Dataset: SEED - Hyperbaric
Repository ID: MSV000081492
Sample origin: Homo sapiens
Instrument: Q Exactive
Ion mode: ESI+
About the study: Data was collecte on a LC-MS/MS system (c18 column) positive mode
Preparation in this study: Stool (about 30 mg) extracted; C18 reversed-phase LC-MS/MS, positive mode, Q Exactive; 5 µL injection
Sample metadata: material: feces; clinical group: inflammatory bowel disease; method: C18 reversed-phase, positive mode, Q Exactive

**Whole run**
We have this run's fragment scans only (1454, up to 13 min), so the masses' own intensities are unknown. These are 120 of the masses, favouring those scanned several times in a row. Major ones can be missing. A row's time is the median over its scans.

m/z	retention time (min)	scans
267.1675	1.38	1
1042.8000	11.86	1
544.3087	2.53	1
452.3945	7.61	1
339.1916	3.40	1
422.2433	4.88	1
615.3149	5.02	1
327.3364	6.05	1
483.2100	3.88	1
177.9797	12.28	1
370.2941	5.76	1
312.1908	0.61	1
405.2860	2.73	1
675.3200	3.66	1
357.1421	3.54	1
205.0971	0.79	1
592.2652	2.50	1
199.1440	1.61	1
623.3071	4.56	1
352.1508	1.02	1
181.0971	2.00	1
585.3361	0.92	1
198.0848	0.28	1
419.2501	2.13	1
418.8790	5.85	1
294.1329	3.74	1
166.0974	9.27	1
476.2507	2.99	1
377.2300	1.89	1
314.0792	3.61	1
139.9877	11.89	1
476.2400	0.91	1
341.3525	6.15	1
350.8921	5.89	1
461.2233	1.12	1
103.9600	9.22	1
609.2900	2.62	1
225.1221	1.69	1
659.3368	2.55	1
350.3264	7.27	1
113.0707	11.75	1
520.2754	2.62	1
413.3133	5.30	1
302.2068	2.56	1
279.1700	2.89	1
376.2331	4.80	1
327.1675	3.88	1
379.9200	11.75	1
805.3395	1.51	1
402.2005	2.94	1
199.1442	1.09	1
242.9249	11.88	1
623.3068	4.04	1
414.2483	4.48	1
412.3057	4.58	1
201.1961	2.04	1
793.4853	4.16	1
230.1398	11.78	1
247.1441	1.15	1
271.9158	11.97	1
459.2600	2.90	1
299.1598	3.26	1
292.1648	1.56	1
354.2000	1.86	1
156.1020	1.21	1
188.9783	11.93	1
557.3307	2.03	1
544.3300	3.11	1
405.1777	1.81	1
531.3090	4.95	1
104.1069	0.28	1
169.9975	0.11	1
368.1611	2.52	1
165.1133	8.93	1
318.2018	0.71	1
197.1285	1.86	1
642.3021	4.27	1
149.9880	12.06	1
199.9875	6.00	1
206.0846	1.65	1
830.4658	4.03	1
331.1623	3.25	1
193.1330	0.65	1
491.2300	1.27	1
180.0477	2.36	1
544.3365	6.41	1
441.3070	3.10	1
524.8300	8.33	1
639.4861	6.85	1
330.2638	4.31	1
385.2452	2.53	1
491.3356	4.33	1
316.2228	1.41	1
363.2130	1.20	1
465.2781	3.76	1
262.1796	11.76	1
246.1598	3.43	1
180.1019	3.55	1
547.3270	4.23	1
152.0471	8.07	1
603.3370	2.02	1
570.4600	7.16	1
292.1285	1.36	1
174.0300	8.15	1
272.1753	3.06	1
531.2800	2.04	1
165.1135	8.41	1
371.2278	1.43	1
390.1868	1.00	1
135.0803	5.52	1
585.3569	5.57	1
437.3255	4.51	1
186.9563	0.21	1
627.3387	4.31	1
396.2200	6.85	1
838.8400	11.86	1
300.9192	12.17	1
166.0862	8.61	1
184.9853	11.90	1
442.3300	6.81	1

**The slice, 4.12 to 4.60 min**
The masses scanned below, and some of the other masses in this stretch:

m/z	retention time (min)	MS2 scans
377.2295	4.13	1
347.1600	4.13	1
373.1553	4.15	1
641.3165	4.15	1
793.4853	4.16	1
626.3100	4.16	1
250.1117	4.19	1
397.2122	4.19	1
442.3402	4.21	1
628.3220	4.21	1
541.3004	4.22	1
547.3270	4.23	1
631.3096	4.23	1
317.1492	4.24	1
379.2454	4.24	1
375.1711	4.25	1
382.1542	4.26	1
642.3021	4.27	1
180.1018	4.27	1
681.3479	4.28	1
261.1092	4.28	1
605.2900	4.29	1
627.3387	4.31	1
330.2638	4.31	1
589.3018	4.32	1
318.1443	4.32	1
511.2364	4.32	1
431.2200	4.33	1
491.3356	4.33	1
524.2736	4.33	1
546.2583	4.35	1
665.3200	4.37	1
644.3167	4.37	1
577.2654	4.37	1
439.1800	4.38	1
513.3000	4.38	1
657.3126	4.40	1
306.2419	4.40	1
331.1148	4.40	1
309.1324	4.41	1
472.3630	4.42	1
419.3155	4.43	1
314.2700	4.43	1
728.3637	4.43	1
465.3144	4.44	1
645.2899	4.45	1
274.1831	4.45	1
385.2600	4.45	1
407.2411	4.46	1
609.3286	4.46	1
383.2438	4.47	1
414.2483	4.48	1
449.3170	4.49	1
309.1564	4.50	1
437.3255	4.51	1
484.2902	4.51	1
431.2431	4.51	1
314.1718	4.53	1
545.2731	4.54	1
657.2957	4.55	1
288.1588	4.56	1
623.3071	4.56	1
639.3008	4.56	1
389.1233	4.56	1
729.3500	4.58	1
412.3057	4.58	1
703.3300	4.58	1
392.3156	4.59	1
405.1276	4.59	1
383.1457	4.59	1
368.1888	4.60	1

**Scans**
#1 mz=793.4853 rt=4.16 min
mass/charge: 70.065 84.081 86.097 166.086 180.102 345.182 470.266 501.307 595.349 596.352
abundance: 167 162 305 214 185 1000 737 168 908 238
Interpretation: Fragments with one fitting formula: 86.097 C5H12N+, 84.081 C5H10N+, 70.065 C4H8N+. No confident formula. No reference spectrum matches.

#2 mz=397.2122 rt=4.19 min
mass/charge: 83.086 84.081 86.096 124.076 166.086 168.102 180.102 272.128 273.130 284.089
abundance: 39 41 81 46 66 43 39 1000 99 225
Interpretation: Ion formula C23H29N2O4+; adduct and structure open. Estimated probability 0.97.
Assigned peaks:
  272.128 = C16H18NO3+
  168.102 = C9H14NO2+
  166.086 = C9H12NO2+
  124.076 = C7H10NO+
  86.096 = C5H12N+
  84.081 = C5H10N+

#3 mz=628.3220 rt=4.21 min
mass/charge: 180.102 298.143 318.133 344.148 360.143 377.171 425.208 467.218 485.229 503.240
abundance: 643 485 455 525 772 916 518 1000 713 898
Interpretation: Ranked ion formulas (unconfirmed): C33H46N3O9+ 0.13. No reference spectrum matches.

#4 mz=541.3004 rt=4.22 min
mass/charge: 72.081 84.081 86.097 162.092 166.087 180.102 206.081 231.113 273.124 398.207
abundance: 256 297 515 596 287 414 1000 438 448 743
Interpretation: Fragments with one fitting formula: 86.097 C5H12N+, 84.081 C5H10N+, 72.081 C4H10N+. No confident formula. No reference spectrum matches.

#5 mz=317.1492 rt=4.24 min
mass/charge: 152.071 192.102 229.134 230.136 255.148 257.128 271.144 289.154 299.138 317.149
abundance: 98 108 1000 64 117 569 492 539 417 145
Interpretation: C17H21N2O4+; most likely C17H20N2O4 as [M+H]+. No structure assigned. Estimated probability 0.85. Class: Tetrapyrroles and derivatives.
Assigned peaks:
  317.149 = precursor
  299.138 = C17H19N2O3+ (H2O lost)
  289.154 = C16H21N2O3+ (CO lost)
  271.144 = C16H19N2O2+ (CH2O2 lost)
  257.128 = C15H17N2O2+ (C2H4O2 lost)
  255.148 = C16H19N2O+ (CH2O3 lost)
  229.134 = C14H17N2O+ (C3H4O3 lost)
  192.102 = C11H14NO2+
  152.071 = C8H10NO2+
Candidates for C17H20N2O4 [M+H]+, with the chance of each:
  CCC1=C(C)C(=O)NC1=Cc1[nH]c(C=O)c(CCC(=O)O)c1C (in silico): 11%
  CCC1=C(C)C(=Cc2[nH]c(C=O)c(CCC(=O)O)c2C)NC1=O (in silico): 5%
  none of these: 84%

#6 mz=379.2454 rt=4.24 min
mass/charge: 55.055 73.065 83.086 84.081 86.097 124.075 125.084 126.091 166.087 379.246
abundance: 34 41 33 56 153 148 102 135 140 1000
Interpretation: Fragments with one fitting formula: 126.091 C7H12NO+, 124.075 C7H10NO+, 86.097 C5H12N+, 84.081 C5H10N+, 83.086 C6H11+, 73.065 C4H9O+, 55.055 C4H7+. No confident formula. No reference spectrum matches.

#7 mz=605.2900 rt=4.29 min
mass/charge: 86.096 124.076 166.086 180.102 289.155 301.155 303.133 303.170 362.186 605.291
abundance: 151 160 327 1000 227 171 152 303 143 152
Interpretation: Fragments with one fitting formula: 124.076 C7H10NO+, 86.096 C5H12N+. No confident formula. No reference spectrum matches.

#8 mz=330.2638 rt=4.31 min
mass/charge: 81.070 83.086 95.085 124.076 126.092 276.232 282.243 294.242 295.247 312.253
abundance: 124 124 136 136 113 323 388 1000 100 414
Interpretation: C18H36NO4+; most likely C18H35NO4 as [M+H]+. No structure assigned. Estimated probability 0.77.
Assigned peaks:
  312.253 = C18H34NO3+ (H2O lost)
  294.242 = C18H32NO2+ (2 H2O lost)
  282.243 = C17H32NO2+ (CH4O2 lost)
  276.232 = C18H30NO+ (3 H2O lost)
  126.092 = C7H12NO+
  124.076 = C7H10NO+
  95.085 = C7H11+
  83.086 = C6H11+
  81.070 = C6H9+

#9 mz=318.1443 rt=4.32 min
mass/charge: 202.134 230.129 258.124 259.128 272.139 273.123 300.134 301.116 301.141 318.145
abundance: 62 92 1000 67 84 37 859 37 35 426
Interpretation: C16H20N3O4+; most likely C16H19N3O4 as [M+H]+. No structure assigned. Estimated probability 0.71.
Assigned peaks:
  318.145 = precursor
  300.134 = C16H18N3O3+ (H2O lost)
  272.139 = C15H18N3O2+ (CH2O2 lost)
  258.124 = C14H16N3O2+ (C2H4O2 lost)
  230.129 = C13H16N3O+ (C3H4O3 lost)
  202.134 = C12H16N3+

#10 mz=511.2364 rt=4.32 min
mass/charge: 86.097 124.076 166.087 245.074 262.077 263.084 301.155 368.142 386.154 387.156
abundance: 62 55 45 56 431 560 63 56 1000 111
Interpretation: Fragments with one fitting formula: 124.076 C7H10NO+, 86.097 C5H12N+. No confident formula. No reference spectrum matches.

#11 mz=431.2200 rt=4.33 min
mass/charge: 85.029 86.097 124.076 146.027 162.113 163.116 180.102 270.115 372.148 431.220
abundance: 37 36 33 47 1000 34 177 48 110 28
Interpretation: Neutral losses: C3H9N to 372.148. Fragments with one fitting formula: 162.113 C7H16NO3+. Ranked ion formulas (unconfirmed): C20H35N2O6S+ 0.22. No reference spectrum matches.

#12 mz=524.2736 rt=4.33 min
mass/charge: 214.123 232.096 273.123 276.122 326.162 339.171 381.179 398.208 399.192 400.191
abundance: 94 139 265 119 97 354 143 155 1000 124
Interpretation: No confident formula. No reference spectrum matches.

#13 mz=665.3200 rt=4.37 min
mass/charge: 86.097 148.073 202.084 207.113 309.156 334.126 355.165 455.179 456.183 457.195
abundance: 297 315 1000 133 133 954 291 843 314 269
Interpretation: Fragments with one fitting formula: 86.097 C5H12N+. No confident formula. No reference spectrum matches.

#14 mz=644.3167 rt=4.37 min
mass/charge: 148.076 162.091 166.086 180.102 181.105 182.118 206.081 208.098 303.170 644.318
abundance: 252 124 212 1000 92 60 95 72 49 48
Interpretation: Ranked ion formulas (unconfirmed): C33H46N3O10+ 0.32. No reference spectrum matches.

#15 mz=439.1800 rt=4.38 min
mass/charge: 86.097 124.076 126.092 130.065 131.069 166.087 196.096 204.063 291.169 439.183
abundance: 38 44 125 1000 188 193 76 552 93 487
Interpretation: Fragments with one fitting formula: 166.087 C9H12NO2+, 130.065 C9H8N+, 126.092 C7H12NO+. Ranked ion formulas (unconfirmed): C17H28N4NaO8+ 0.08. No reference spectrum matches.

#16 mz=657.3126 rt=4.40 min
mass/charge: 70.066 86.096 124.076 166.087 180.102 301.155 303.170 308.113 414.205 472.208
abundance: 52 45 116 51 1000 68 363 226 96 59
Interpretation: Fragments with one fitting formula: 166.087 C9H12NO2+, 124.076 C7H10NO+, 70.066 C4H8N+. No confident formula. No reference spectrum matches.

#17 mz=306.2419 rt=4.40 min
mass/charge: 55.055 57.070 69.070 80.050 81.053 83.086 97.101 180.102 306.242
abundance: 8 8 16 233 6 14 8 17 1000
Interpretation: Ion formula C19H32NO2+; adduct and structure open. Estimated probability 1.00.
Assigned peaks:
  306.242 = precursor
  180.102 = C10H14NO2+
  83.086 = C6H11+
  80.050 = C5H6N+
  69.070 = C5H9+

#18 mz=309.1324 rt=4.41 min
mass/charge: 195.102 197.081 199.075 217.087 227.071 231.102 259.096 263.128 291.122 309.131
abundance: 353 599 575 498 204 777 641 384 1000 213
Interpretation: C16H21O6+; most likely C16H20O6 as [M+H]+. No structure assigned. Estimated probability 0.96.
Assigned peaks:
  309.131 = precursor
  291.122 = C16H19O5+ (H2O lost)
  263.128 = C15H19O4+ (CH2O2 lost)
  259.096 = C15H15O4+
  231.102 = C14H15O3+ (C2H6O3 lost)
  227.071 = C14H11O3+
  217.087 = C13H13O3+ (C3H8O3 lost)
  199.075 = C13H11O2+
  197.081 = C10H13O4+
  195.102 = C11H15O3+

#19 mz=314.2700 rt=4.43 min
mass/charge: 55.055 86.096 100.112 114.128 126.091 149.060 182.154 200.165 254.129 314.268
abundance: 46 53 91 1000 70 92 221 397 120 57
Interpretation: Ion formula C18H36NO3+; adduct and structure open. Estimated probability 0.99.
Assigned peaks:
  314.268 = precursor
  200.165 = C11H22NO2+
  182.154 = C11H20NO+
  126.091 = C7H12NO+
  114.128 = C7H16N+
  100.112 = C6H14N+
  86.096 = C5H12N+
  55.055 = C4H7+

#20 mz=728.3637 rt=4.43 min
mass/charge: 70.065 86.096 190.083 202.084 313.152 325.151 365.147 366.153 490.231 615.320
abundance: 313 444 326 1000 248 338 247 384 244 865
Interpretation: Fragments with one fitting formula: 86.096 C5H12N+, 70.065 C4H8N+. No confident formula. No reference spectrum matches.

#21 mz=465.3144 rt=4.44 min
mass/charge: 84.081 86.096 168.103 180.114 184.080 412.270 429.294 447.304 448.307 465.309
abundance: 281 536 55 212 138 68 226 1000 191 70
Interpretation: Formula only (level 4): C26H44N2O3S, [M+H]+.
Assigned peaks:
  465.309 = precursor
  447.304 = C26H43N2O2S+ (H2O lost)
  429.294 = C26H41N2OS+ (2 H2O lost)
  184.080 = C9H14NOS+
  180.114 = C11H16O2+•
  168.103 = C9H14NO2+
  86.096 = C5H12N+
  84.081 = C5H10N+

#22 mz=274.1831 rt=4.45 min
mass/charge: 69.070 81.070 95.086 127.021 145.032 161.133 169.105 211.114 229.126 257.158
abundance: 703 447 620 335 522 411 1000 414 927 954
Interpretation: Ion formula C14H28NO2S+; adduct and structure open. Estimated probability 0.93.
Assigned peaks:
  257.158 = C14H25O2S+ (NH3 lost)
  229.126 = C12H21O2S+ (C2H7N lost)
  211.114 = C12H19OS+
  169.105 = C10H17S+
  161.133 = C12H17+
  145.032 = C6H9O2S+
  127.021 = C6H7OS+
  95.086 = C7H11+
  81.070 = C6H9+
  69.070 = C5H9+

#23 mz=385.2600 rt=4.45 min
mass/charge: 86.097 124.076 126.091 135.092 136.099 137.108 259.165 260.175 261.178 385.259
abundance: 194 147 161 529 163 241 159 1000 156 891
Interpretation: Fragments with one fitting formula: 137.108 C8H13N2+, 135.092 C8H11N2+, 126.091 C7H12NO+, 124.076 C7H10NO+, 86.097 C5H12N+. Ranked ion formulas (unconfirmed): C22H33N4O2+ 0.08. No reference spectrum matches.

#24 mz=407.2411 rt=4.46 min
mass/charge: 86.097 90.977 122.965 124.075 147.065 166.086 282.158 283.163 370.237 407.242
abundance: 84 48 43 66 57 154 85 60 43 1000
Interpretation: Fragments with one fitting formula: 147.065 C6H11O4+, 86.097 C5H12N+. No confident formula. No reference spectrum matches.

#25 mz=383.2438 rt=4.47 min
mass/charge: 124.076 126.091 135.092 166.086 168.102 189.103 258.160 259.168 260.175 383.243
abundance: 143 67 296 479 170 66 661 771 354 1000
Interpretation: Fragments with one fitting formula: 135.092 C8H11N2+, 126.091 C7H12NO+, 124.076 C7H10NO+. Ranked ion formulas (unconfirmed): C22H31N4O2+ 0.50. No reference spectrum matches.

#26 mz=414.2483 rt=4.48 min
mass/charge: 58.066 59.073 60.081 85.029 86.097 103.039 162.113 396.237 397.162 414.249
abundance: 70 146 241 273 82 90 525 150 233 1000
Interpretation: C21H36NO7+; most likely C21H35NO7 as [M+H]+. No structure assigned. Estimated probability 0.88.
Assigned peaks:
  414.249 = precursor
  396.237 = C21H34NO6+ (H2O lost)
  162.113 = C7H16NO3+
  103.039 = C4H7O3+
  86.097 = C5H12N+
  85.029 = C4H5O2+
  60.081 = C3H10N+
  58.066 = C3H8N+

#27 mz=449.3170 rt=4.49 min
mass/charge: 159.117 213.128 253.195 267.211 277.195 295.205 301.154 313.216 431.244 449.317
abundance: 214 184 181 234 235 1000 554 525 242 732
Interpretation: Fragments with one fitting formula: 159.117 C12H15+. No confident formula. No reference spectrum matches.

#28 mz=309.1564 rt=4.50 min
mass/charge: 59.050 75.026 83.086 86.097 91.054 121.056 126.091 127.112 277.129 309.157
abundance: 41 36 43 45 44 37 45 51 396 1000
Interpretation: Neutral losses: CH4O to 277.129. Fragments with one fitting formula: 127.112 C8H15O+, 126.091 C7H12NO+, 91.054 C7H7+, 86.097 C5H12N+, 83.086 C6H11+, 59.050 C3H7O+. Ranked ion formulas (unconfirmed): C14H21N4O4+ 0.12. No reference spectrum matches.

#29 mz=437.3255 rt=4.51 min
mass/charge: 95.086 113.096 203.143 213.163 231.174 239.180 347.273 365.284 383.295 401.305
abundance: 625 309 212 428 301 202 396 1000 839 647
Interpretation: C26H45O5+; most likely C26H44O5 as [M+H]+. No structure assigned. Estimated probability 0.78.
Assigned peaks:
  401.305 = C26H41O3+ (2 H2O lost)
  383.295 = C26H39O2+ (3 H2O lost)
  365.284 = C26H37O+
  347.273 = C26H35+
  239.180 = C18H23+
  231.174 = C16H23O+
  213.163 = C16H21+
  203.143 = C14H19O+
  113.096 = C7H13O+
  95.086 = C7H11+

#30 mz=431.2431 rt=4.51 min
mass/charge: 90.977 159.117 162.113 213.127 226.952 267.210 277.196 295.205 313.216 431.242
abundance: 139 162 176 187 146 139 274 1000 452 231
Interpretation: Tentative composition C25H35O6+. Estimated probability 0.88.
Assigned peaks:
  431.242 = precursor
  313.216 = C21H29O2+
  295.205 = C21H27O+
  277.196 = C21H25+
  267.210 = C20H27+
  213.127 = C15H17O+
  159.117 = C12H15+

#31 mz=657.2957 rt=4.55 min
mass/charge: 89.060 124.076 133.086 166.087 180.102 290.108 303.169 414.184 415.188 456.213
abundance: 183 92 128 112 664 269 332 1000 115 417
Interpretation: Fragments with one fitting formula: 133.086 C6H13O3+, 124.076 C7H10NO+, 89.060 C4H9O2+. No confident formula. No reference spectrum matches.

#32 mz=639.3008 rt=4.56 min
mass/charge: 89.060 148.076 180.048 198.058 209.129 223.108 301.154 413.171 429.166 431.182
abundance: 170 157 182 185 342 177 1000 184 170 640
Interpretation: Fragments with one fitting formula: 89.060 C4H9O2+. No confident formula. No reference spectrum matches.

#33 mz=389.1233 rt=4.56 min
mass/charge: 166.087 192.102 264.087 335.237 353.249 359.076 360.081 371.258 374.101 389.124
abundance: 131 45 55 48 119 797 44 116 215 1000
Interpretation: Artemetin, COc1ccc(-c2oc3cc(OC)c(OC)c(O)c3c(=O)c2OC)cc1OC or a close isomer (C20H20O8, [M+H]+). This scan alone may not settle the call. Estimated probability 0.93.
Assigned peaks:
  389.124 = precursor
  374.101 = C19H18O8+•
  359.076 = C18H15O8+ (C2H6 lost)
Candidates for C20H20O8 [M+H]+, with the chance of each:
  Artemetin, COc1ccc(-c2oc3cc(OC)c(OC)c(O)c3c(=O)c2OC)cc1OC: 11%
  none of these: 89%

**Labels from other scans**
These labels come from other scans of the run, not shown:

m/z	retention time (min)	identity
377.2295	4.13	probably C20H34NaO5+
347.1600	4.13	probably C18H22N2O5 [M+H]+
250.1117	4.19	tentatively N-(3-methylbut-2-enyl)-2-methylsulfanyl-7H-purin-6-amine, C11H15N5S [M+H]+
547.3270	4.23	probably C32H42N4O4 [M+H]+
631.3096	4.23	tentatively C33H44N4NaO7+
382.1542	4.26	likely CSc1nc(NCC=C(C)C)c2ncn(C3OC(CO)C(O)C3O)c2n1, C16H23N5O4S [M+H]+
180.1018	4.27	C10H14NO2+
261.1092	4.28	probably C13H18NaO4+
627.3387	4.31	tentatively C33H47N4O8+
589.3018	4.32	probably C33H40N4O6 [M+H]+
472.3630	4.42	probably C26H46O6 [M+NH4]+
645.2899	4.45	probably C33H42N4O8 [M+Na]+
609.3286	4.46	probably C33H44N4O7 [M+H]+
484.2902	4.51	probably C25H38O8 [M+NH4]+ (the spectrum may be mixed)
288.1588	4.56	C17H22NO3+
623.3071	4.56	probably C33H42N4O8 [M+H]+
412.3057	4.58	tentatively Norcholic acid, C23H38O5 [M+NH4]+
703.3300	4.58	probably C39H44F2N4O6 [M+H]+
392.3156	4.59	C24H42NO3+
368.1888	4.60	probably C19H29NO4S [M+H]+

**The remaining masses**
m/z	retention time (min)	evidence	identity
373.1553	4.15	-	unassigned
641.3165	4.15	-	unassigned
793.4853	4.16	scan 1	unassigned
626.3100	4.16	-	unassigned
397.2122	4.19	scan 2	C23H29N2O4+
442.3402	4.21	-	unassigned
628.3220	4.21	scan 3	unassigned
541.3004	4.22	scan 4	unassigned
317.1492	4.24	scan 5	probably C17H20N2O4 [M+H]+
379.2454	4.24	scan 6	unassigned
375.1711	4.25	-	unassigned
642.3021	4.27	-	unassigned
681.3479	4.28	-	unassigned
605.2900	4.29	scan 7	unassigned
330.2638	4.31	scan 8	probably C18H35NO4 [M+H]+
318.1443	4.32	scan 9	probably C16H19N3O4 [M+H]+
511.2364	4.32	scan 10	unassigned
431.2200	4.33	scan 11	unassigned
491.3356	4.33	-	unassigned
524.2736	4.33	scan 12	unassigned
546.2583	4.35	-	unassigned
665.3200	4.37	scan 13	unassigned
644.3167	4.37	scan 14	unassigned
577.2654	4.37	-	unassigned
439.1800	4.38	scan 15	unassigned
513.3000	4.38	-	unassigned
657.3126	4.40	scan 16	unassigned
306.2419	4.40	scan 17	C19H32NO2+
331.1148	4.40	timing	probably [M+Na]+ of the molecule that gives 309.1324 (C16H20O6)
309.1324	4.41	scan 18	probably C16H20O6 [M+H]+
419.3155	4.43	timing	probably [M+H-H2O]+ of the molecule that gives 437.3255 (C26H44O5)
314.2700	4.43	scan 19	C18H36NO3+
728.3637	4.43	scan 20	unassigned
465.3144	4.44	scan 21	probably C26H44N2O3S [M+H]+
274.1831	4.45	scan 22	C14H28NO2S+
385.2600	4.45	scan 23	unassigned
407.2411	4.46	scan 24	unassigned
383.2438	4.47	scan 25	unassigned
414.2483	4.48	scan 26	probably C21H35NO7 [M+H]+
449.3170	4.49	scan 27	unassigned
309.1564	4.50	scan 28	unassigned
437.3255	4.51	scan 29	probably C26H44O5 [M+H]+
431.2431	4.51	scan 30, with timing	probably [M+H-2H2O]+ of the molecule that gives 484.2902 (C25H38O8)
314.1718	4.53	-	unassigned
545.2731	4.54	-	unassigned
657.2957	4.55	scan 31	unassigned
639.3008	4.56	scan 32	unassigned
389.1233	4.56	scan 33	likely Artemetin or an isomer, C20H20O8 [M+H]+
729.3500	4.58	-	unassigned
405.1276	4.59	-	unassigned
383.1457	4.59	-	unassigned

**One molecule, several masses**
- At 4.41 min, 2 masses probably come from one molecule, C16H20O6: 309.1324 [M+H]+ and 331.1148 [M+Na]+.
- At 4.51 min, 2 masses probably come from one molecule, C26H44O5: 437.3255 [M+H]+ and 419.3155 [M+H-H2O]+.
- At 4.51 min, 2 masses probably come from one molecule, C25H38O8: 484.2902 [M+NH4]+ and 431.2431 [M+H-2H2O]+.